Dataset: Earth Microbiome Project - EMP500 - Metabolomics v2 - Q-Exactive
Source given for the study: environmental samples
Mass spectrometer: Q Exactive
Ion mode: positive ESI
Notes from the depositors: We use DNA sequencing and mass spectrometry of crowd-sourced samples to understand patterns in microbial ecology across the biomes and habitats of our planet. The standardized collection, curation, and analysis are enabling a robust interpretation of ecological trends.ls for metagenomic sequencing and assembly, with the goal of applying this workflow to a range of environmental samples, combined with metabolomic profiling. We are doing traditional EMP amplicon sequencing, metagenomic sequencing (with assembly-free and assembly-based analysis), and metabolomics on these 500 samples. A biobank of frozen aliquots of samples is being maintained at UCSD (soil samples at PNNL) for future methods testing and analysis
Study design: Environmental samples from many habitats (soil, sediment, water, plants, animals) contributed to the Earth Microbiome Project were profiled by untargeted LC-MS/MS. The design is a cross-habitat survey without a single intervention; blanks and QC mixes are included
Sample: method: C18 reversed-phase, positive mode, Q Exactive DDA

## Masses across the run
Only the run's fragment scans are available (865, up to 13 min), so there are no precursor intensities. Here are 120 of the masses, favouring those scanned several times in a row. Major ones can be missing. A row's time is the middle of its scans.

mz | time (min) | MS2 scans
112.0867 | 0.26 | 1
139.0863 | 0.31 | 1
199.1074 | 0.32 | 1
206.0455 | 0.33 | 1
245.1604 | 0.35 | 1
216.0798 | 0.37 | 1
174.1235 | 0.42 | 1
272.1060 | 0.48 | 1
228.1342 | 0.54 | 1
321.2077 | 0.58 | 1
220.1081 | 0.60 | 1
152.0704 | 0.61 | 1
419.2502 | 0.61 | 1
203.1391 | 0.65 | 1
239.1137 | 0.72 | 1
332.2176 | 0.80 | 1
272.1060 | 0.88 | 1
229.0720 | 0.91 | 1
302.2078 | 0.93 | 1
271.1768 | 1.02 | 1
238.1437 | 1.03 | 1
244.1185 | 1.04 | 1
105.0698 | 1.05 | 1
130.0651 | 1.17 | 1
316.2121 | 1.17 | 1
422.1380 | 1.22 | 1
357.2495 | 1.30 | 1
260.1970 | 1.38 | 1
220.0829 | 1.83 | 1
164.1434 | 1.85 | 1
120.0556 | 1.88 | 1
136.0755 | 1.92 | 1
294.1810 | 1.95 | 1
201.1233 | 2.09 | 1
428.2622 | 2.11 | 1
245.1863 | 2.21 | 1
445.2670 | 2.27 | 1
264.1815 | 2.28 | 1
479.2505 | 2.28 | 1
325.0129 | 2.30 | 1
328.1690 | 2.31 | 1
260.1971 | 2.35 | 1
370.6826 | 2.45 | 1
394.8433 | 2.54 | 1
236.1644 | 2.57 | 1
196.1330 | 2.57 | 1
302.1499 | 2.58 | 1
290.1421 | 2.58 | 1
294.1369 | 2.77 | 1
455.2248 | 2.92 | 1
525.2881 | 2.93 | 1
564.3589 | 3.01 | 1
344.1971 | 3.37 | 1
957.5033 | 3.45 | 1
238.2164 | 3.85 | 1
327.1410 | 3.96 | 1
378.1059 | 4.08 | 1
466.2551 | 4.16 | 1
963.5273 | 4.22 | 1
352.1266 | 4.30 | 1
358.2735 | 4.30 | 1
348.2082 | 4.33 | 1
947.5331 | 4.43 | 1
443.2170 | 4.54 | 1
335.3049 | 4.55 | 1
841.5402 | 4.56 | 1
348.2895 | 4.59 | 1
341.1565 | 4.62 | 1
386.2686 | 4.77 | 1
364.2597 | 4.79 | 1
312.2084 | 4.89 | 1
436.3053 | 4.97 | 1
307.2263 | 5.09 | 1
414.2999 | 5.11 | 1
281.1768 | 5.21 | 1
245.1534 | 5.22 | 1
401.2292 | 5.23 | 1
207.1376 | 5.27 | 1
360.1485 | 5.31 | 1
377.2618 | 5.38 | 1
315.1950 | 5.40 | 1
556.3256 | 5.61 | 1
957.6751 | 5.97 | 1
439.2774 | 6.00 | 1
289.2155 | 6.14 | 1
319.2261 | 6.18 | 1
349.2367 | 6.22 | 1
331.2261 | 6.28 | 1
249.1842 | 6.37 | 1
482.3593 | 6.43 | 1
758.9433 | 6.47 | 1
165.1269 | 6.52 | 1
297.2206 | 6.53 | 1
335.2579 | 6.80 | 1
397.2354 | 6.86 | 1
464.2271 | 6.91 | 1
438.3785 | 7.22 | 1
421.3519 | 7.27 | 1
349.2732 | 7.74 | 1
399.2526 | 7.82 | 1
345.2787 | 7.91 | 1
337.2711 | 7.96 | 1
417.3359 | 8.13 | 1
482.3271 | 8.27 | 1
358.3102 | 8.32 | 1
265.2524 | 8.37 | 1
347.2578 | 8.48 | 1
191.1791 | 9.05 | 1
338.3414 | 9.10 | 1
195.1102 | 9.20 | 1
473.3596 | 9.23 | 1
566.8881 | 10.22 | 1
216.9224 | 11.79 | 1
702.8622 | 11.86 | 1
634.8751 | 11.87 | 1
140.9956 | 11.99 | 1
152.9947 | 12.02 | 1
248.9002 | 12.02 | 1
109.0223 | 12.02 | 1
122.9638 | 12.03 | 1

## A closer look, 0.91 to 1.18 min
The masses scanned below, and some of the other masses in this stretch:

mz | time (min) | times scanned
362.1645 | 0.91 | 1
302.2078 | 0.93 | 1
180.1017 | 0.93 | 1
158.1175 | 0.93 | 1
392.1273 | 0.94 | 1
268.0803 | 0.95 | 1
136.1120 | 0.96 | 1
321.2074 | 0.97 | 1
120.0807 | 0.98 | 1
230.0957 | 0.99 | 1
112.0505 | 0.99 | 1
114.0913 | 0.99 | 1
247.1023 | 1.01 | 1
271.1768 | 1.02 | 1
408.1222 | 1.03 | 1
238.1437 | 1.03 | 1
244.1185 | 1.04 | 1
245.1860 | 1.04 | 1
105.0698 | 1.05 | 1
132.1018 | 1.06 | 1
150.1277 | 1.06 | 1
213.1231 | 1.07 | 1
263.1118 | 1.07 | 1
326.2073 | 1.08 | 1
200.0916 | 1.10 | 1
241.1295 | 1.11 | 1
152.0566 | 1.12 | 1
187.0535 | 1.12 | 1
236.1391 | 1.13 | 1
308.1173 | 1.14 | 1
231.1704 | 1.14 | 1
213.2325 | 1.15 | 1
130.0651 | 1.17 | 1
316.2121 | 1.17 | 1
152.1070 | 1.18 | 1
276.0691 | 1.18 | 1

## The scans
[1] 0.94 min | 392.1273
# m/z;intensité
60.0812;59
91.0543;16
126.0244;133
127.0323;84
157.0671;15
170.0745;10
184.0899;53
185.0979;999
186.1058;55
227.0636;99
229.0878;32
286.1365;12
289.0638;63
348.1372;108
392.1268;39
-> Ranked ion formulas (unconfirmed): C18H22N3O5S+, score 0.89. Top candidate: [M+H]+ of C18H21N3O5S. Assuming C18H22N3O5S+: assigned ions: 348.1372 C17H22N3O3S+, 289.0638 C14H13N2O3S+, 227.0636 C13H11N2S+, 186.1058 C8H16N3S+, 184.0899 C8H14N3S+, 127.0323 C5H7N2S+, 60.0812 C3H10N+. Losses from the precursor: CO2 to 348.1372.

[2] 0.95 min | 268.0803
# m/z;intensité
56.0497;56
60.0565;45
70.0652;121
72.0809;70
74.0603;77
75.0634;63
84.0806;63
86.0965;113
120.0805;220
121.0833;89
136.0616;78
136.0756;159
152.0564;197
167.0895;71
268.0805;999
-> Ion C11H11N5NaO2+, likely [M+Na]+ of C11H11N5O2; structure open. This ion alone may not settle the call. Confidence 0.87.
Peaks: 56.0497 C3H6N+ | 70.0652 C4H8N+ | 74.0603 C3H8NO+ | 120.0805 C8H10N+ | 136.0616 C5H6N5+ | 136.0756 C8H10NO+ | 152.0564 C5H6N5O+ | 268.0805 C11H11N5NaO2+ precursor

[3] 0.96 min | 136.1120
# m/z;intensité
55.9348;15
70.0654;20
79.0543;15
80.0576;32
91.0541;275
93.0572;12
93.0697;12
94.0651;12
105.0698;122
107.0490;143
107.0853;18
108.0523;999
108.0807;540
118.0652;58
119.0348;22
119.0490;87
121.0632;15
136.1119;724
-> Best ion formula, uncertain: C9H14N+.

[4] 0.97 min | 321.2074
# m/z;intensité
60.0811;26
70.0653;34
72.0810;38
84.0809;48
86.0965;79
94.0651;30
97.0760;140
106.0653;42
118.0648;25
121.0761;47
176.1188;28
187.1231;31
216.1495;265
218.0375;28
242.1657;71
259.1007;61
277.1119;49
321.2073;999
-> Best ion formula, uncertain: C20H25N4+. Confidence 0.59.
Peaks: 60.0811 C3H10N+ | 70.0653 C4H8N+ | 72.0810 C4H10N+ | 84.0809 C5H10N+ | 86.0965 C5H12N+ | 94.0651 C6H8N+ | 97.0760 C5H9N2+ | 106.0653 C7H8N+ | 118.0648 C8H8N+ | 121.0761 C7H9N2+ | 176.1188 C10H14N3+ | 187.1231 C12H15N2+ | 216.1495 C13H18N3+ | 242.1657 C15H20N3+ (loss of C5H5N) | 321.2073 C20H25N4+ precursor

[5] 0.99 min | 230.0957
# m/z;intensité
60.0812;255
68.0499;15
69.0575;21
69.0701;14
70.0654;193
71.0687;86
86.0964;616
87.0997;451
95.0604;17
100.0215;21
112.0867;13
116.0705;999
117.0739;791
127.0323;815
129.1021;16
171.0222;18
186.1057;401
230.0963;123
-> Best ion formula, uncertain: C9H16N3O2S+. Confidence 0.70.
Peaks: 60.0812 C3H10N+ | 70.0654 C4H8N+ | 86.0964 C5H12N+ | 116.0705 C5H10NO2+ | 117.0739 C6H13S+ | 127.0323 C5H7N2S+ | 186.1057 C8H16N3S+ (loss of CO2) | 230.0963 C9H16N3O2S+ precursor

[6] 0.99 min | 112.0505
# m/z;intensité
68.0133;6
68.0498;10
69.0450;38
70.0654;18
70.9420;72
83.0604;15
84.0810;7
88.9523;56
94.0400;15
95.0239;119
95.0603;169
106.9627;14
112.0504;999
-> Ion C4H6N3O+, likely [M+H]+ of C4H5N3O; structure open.

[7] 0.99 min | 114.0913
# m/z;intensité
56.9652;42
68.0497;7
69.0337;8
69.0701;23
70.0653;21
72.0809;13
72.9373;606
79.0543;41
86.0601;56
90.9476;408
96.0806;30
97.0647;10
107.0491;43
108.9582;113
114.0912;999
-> Best ion formula, uncertain: C6H12NO+. Much of the strong signal is not assigned to this ion.

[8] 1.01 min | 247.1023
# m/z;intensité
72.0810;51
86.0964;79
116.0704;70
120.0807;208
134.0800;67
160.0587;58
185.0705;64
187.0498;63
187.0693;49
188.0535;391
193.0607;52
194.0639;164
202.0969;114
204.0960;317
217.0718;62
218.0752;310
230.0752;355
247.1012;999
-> Losses from the precursor: NH3 to 230.0752, HNCO to 204.0960. Small ions: 120.0807 C8H10N+, 116.0704 C5H10NO2+. Often a marker: 120.0807 (phenylalanine immonium); isomers are possible.

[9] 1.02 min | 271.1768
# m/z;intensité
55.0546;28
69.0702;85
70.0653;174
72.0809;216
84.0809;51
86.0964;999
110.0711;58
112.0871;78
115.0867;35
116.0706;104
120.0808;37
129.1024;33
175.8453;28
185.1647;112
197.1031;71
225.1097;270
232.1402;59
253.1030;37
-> Ion C12H23N4O3+, likely [M+H]+ of C12H22N4O3; structure open. Confidence 0.81. Likely class: Carboxylic acids and derivatives. A better scan would help confirm this.
Structure candidates for C12H22N4O3 [M+H]+, most likely first: CNC(=N)NCCCC(NC(=O)C=C(C)C)C(=O)O (in silico) (0.14) | not listed (0.86)
Peaks: 69.0702 C5H9+ | 70.0653 C4H8N+ | 72.0809 C4H10N+ | 84.0809 C5H10N+ | 86.0964 C5H12N+ | 110.0711 C5H8N3+ | 112.0871 C5H10N3+ | 116.0706 C5H10NO2+ | 185.1647 C10H21N2O+ (loss of C2H2N2O2) | 197.1031 C8H13N4O2+ (loss of C4H10O) | 225.1097 C10H15N3O3+•

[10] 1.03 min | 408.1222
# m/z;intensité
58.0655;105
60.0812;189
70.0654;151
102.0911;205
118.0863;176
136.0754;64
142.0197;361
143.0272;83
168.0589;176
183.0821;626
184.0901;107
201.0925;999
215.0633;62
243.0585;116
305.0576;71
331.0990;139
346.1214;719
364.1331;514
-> Ranked ion formulas (unconfirmed): C18H22N3O6S+, score 0.85. Top candidate: [M+H]+ of C18H21N3O6S. Assuming C18H22N3O6S+: fragments: 364.1331 C17H22N3O4S+, 346.1214 C17H20N3O3S+, 305.0576 C14H13N2O4S+, 243.0585 C13H11N2OS+, 215.0633 C12H11N2S+, 184.0901 C8H14N3S+, 168.0589 C7H10N3S+, 143.0272 C5H7N2OS+, 136.0754 C8H10NO+, 118.0863 C5H12NO2+, 102.0911 C5H12NO+, 70.0654 C4H8N+, 60.0812 C3H10N+, 58.0655 C3H8N+. Losses from the precursor: CO2 to 364.1331.

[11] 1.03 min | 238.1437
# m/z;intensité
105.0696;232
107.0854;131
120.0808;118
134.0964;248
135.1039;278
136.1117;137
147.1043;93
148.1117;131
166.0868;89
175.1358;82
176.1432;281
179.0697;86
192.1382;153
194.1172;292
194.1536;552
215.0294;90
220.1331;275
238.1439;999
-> Ion C13H20NO3+, likely [M+H]+ of C13H19NO3; structure open. Confidence 0.81.
Peaks: 105.0696 C8H9+ | 107.0854 C8H11+ | 120.0808 C8H10N+ | 134.0964 C9H12N+ | 135.1039 C9H13N+• | 136.1117 C9H14N+ | 147.1043 C10H13N+• | 148.1117 C10H14N+ (loss of C3H6O3) | 166.0868 C9H12NO2+ (loss of C4H8O) | 175.1358 C12H17N+• | 176.1432 C12H18N+ (loss of CH2O3) | 179.0697 C10H11O3+ (loss of C3H9N) | 192.1382 C12H18NO+ (loss of CH2O2) | 194.1172 C11H16NO2+ (loss of C2H4O) | 194.1536 C12H20NO+ (loss of CO2) | 220.1331 C13H18NO2+ (loss of H2O) | 238.1439 C13H20NO3+ precursor

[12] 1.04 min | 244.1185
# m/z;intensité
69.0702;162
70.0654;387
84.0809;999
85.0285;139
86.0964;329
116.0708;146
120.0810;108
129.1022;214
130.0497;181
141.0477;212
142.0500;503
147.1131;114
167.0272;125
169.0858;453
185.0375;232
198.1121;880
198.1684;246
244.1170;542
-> Ion C11H18NO5+, likely [M+H]+ of C11H17NO5; structure open. Confidence 0.77. Likely class: Carboxylic acids and derivatives.
Peaks: 69.0702 C5H9+ | 70.0654 C4H8N+ | 84.0809 C5H10N+ | 85.0285 C4H5O2+ | 86.0964 C5H12N+ | 116.0708 C5H10NO2+ | 120.0810 C8H10N+ | 130.0497 C5H8NO3+ | 142.0500 C6H8NO3+ | 169.0858 C9H13O3+ (loss of C2H5NO2) | 198.1121 C10H16NO3+ (loss of CH2O2) | 244.1170 C11H18NO5+ precursor

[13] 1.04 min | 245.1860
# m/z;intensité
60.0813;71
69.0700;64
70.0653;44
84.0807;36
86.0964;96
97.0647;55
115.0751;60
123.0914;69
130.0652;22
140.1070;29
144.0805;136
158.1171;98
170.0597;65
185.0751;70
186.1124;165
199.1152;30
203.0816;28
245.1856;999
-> Best ion formula, uncertain: C12H25N2O3+. A better scan would help confirm this. Confidence 0.83.
Peaks: 60.0813 C3H10N+ | 69.0700 C5H9+ | 70.0653 C4H8N+ | 84.0807 C5H10N+ | 86.0964 C5H12N+ | 97.0647 C6H9O+ | 115.0751 C6H11O2+ | 123.0914 C7H11N2+ | 130.0652 C9H8N+ | 140.1070 C8H14NO+ | 158.1171 C8H16NO2+ (loss of C4H9NO) | 186.1124 C9H16NO3+ (loss of C3H9N) | 245.1856 C12H25N2O3+ precursor

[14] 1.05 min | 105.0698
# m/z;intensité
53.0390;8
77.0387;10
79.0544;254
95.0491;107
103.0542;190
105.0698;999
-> Composition C8H9+; not identified further.

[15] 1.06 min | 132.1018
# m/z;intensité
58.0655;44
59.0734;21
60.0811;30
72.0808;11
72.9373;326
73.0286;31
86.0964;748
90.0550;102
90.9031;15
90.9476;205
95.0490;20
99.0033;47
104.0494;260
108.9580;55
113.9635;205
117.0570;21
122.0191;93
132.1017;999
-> Tentatively Leucine, CC(C)CC(N)C(=O)O or a related isomer (C6H13NO2, [M+H]+).

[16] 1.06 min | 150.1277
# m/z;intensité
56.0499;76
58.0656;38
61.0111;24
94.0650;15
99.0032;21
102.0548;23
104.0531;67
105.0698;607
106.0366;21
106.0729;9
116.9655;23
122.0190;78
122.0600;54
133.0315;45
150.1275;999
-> Composition C10H16N+; not identified further. This ion alone may not settle the call. Confidence 0.93.
Peaks: 56.0499 C3H6N+ (loss of C7H10) | 58.0656 C3H8N+ (loss of C7H8) | 105.0698 C8H9+ (loss of C2H7N) | 150.1275 C10H16N+ precursor

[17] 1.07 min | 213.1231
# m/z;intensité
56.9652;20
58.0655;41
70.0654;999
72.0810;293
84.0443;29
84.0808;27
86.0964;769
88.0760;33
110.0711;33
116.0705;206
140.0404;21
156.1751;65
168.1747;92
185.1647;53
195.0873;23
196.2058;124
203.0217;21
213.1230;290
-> Ion C10H17N2O3+, likely [M+H]+ of C10H16N2O3; structure open. Confidence 0.95. Likely class: Carboxylic acids and derivatives.
Structure candidates for C10H16N2O3 [M+H]+, most likely first: Pro-Pro, O=C(O)C1CCCN1C(=O)C1CCCN1 (0.48) | not listed (0.52)
Peaks: 58.0655 C3H8N+ | 70.0654 C4H8N+ | 72.0810 C4H10N+ | 86.0964 C5H12N+ | 116.0705 C5H10NO2+ (loss of C5H7NO) | 213.1230 C10H17N2O3+ precursor

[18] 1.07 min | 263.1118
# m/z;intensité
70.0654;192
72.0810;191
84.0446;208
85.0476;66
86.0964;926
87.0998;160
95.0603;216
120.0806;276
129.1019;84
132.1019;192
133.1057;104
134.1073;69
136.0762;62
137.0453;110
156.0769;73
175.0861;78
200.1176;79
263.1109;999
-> Best ion formula, uncertain: C10H16N4NaO3+. This ion alone may not settle the call. Confidence 0.65.
Peaks: 70.0654 C4H8N+ | 72.0810 C4H10N+ | 84.0446 C4H6NO+ | 86.0964 C5H12N+ | 95.0603 C5H7N2+ | 120.0806 C8H10N+ | 129.1019 C6H13N2O+ | 132.1019 C6H14NO2+ | 136.0762 C8H10NO+ | 137.0453 C5H5N4O+ | 156.0769 C6H10N3O2+ | 175.0861 C10H11N2O+ | 263.1109 C10H16N4NaO3+ precursor

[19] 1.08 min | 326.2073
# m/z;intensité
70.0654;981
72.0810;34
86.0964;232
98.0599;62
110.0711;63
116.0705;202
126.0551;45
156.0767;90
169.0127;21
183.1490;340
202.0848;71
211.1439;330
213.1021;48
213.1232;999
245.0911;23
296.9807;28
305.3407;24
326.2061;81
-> Tentatively Ile-Pro-Pro, CCC(C)C(N)C(=O)N1CCCC1C(=O)N1CCCC1C(=O)O or a related isomer (C16H27N3O4, [M+H]+). Confidence 0.56. Likely class: Polypeptides.
Peaks: 70.0654 C4H8N+ | 86.0964 C5H12N+ | 98.0599 C5H8NO+ | 110.0711 C5H8N3+ | 116.0705 C5H10NO2+ | 126.0551 C6H8NO2+ | 156.0767 C6H10N3O2+ | 183.1490 C10H19N2O+ | 211.1439 C11H19N2O2+ | 213.1021 C13H13N2O+ | 213.1232 C10H17N2O3+ | 326.2061 C16H28N3O4+ precursor

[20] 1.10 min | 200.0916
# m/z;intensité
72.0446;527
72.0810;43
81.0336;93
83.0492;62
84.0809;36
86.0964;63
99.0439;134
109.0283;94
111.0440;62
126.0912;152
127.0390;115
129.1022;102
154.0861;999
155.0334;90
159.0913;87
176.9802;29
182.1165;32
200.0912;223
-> Composition C9H14NO4+; not identified further. Confidence 0.99.
Peaks: 72.0446 C3H6NO+ | 72.0810 C4H10N+ | 81.0336 C5H5O+ | 83.0492 C5H7O+ | 86.0964 C5H12N+ | 99.0439 C5H7O2+ | 109.0283 C6H5O2+ (loss of C3H9NO2) | 111.0440 C6H7O2+ (loss of C3H7NO2) | 126.0912 C7H12NO+ (loss of C2H2O3) | 127.0390 C6H7O3+ (loss of C3H7NO) | 154.0861 C8H12NO2+ (loss of CH2O2) | 155.0334 C7H7O4+ (loss of C2H7N) | 200.0912 C9H14NO4+ precursor

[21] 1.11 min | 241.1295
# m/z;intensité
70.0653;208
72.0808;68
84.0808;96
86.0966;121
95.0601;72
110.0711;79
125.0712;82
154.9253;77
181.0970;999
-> Ion C10H17N4O3+, likely [M+H]+ of C10H16N4O3; structure open. Confidence 0.71.
Peaks: 70.0653 C4H8N+ | 72.0808 C4H10N+ | 84.0808 C5H10N+ | 86.0966 C5H12N+ | 95.0601 C5H7N2+ | 110.0711 C5H8N3+ | 125.0712 C6H9N2O+ | 181.0970 C9H13N2O2+ (loss of CH4N2O)

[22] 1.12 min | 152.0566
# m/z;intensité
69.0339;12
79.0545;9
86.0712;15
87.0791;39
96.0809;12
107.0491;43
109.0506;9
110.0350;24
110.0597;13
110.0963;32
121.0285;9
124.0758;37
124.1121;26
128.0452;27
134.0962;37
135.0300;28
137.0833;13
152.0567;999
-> Best ion formula, uncertain: C5H6N5O+.

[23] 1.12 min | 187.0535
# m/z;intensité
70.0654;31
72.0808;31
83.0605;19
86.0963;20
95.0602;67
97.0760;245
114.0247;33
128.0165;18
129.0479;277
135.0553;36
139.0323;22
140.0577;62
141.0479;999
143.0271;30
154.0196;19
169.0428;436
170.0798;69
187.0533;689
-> Ion C7H11N2O2S+, likely [M+H]+ of C7H10N2O2S; structure open. Confidence 0.96.
Peaks: 95.0602 C5H7N2+ (loss of C2H4O2S) | 97.0760 C5H9N2+ (loss of C2H2O2S) | 129.0479 C5H9N2S+ (loss of C2H2O2) | 141.0479 C6H9N2S+ (loss of CH2O2) | 169.0428 C7H9N2OS+ (loss of H2O) | 187.0533 C7H11N2O2S+ precursor

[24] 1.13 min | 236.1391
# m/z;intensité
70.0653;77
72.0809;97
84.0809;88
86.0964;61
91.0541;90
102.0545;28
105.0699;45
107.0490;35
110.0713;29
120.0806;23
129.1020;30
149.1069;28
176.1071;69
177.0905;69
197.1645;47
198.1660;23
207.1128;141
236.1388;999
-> Best ion formula, uncertain: C12H18N3O2+. Confidence 0.75.
Peaks: 70.0653 C4H8N+ | 72.0809 C4H10N+ | 84.0809 C5H10N+ | 86.0964 C5H12N+ | 91.0541 C7H7+ | 102.0545 C4H8NO2+ | 105.0699 C8H9+ | 107.0490 C7H7O+ | 110.0713 C5H8N3+ | 120.0806 C8H10N+ | 129.1020 C6H13N2O+ | 149.1069 C9H13N2+ (loss of C3H5NO2) | 176.1071 C11H14NO+ (loss of CH4N2O) | 177.0905 C11H13O2+ (loss of CH5N3) | 207.1128 C11H15N2O2+ (loss of CH3N) | 236.1388 C12H18N3O2+ precursor

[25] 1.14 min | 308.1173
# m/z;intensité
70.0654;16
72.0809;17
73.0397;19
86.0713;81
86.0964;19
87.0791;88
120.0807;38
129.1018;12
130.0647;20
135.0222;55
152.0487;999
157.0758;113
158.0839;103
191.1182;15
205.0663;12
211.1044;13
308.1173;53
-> Ranked ion formulas (unconfirmed): C13H18N5O2S+, score 0.86. Top candidate: [M+H]+ of C13H17N5O2S. Assuming C13H18N5O2S+: assigned product ions: 157.0758 C10H9N2+, 86.0713 C3H8N3+.

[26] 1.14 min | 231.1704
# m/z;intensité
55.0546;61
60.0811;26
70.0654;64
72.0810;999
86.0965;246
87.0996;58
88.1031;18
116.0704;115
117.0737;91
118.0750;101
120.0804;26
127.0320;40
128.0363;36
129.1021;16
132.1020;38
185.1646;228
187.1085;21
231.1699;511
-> Ion C11H23N2O3+, likely [M+H]+ of C11H22N2O3; structure open. Confidence 0.94. Likely class: Carboxylic acids and derivatives.
Peaks: 55.0546 C4H7+ | 70.0654 C4H8N+ | 72.0810 C4H10N+ | 86.0965 C5H12N+ | 116.0704 C5H10NO2+ | 185.1646 C10H21N2O+ (loss of CH2O2) | 231.1699 C11H23N2O3+ precursor

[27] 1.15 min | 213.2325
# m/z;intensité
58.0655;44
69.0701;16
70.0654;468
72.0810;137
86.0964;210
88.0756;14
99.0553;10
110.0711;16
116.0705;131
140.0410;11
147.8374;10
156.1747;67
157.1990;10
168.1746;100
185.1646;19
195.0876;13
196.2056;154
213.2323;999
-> Tentatively CCCCCC=CCCCNCCCN or a related isomer (C13H28N2, [M+H]+). Confidence 0.56.
Peaks: 58.0655 C3H8N+ | 70.0654 C4H8N+ | 72.0810 C4H10N+ | 86.0964 C5H12N+ | 156.1747 C10H22N+ (loss of C3H7N) | 168.1746 C11H22N+ (loss of C2H7N) | 196.2056 C13H26N+ (loss of NH3) | 213.2323 C13H29N2+ precursor

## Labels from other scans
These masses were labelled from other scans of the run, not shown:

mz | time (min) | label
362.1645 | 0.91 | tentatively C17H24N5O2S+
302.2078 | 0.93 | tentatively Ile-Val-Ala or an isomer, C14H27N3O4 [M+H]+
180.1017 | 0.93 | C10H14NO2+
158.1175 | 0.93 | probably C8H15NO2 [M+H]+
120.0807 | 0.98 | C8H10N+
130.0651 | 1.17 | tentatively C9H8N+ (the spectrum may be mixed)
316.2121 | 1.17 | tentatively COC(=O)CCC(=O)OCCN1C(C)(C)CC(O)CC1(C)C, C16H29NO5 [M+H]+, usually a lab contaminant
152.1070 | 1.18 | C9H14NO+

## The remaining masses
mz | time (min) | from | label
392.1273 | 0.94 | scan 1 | unknown
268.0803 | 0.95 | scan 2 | probably C11H11N5O2 [M+Na]+
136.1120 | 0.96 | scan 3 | tentatively C9H14N+
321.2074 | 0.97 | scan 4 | tentatively C20H25N4+
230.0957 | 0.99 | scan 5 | tentatively C9H16N3O2S+
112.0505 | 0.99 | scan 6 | probably C4H5N3O [M+H]+
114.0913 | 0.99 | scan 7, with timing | probably [M+H-H2O]+ of the molecule that gives 132.1018 (tentatively Leucine or an isomer)
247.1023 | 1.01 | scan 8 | unknown
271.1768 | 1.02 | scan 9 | probably C12H22N4O3 [M+H]+
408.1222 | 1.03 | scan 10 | unknown
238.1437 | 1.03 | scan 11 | probably C13H19NO3 [M+H]+
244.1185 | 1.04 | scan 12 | probably C11H17NO5 [M+H]+
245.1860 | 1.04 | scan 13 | tentatively C12H25N2O3+
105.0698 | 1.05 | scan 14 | probably C8H9+
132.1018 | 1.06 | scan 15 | tentatively Leucine or an isomer, C6H13NO2 [M+H]+
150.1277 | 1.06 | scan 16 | probably C10H16N+
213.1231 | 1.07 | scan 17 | probably C10H16N2O3 [M+H]+
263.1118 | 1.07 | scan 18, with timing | probably [M+Na]+ of the molecule that gives 241.1295 (C10H16N4O3)
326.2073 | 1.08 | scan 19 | tentatively Ile-Pro-Pro or an isomer, C16H27N3O4 [M+H]+
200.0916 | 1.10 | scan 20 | C9H14NO4+
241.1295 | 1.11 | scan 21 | probably C10H16N4O3 [M+H]+
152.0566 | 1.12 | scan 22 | tentatively C5H6N5O+
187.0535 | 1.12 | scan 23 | probably C7H10N2O2S [M+H]+
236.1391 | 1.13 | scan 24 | tentatively C12H18N3O2+
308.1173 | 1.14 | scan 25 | unknown
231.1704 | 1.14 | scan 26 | probably C11H22N2O3 [M+H]+
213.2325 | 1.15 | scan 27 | tentatively CCCCCC=CCCCNCCCN or an isomer, C13H28N2 [M+H]+
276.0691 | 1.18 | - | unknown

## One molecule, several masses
- At 1.06 min, 2 masses probably come from one molecule, tentatively Leucine or an isomer (C6H13NO2): 132.1018 [M+H]+ and 114.0913 [M+H-H2O]+.
- At 1.11 min, 2 masses probably come from one molecule, C10H16N4O3: 241.1295 [M+H]+ and 263.1118 [M+Na]+.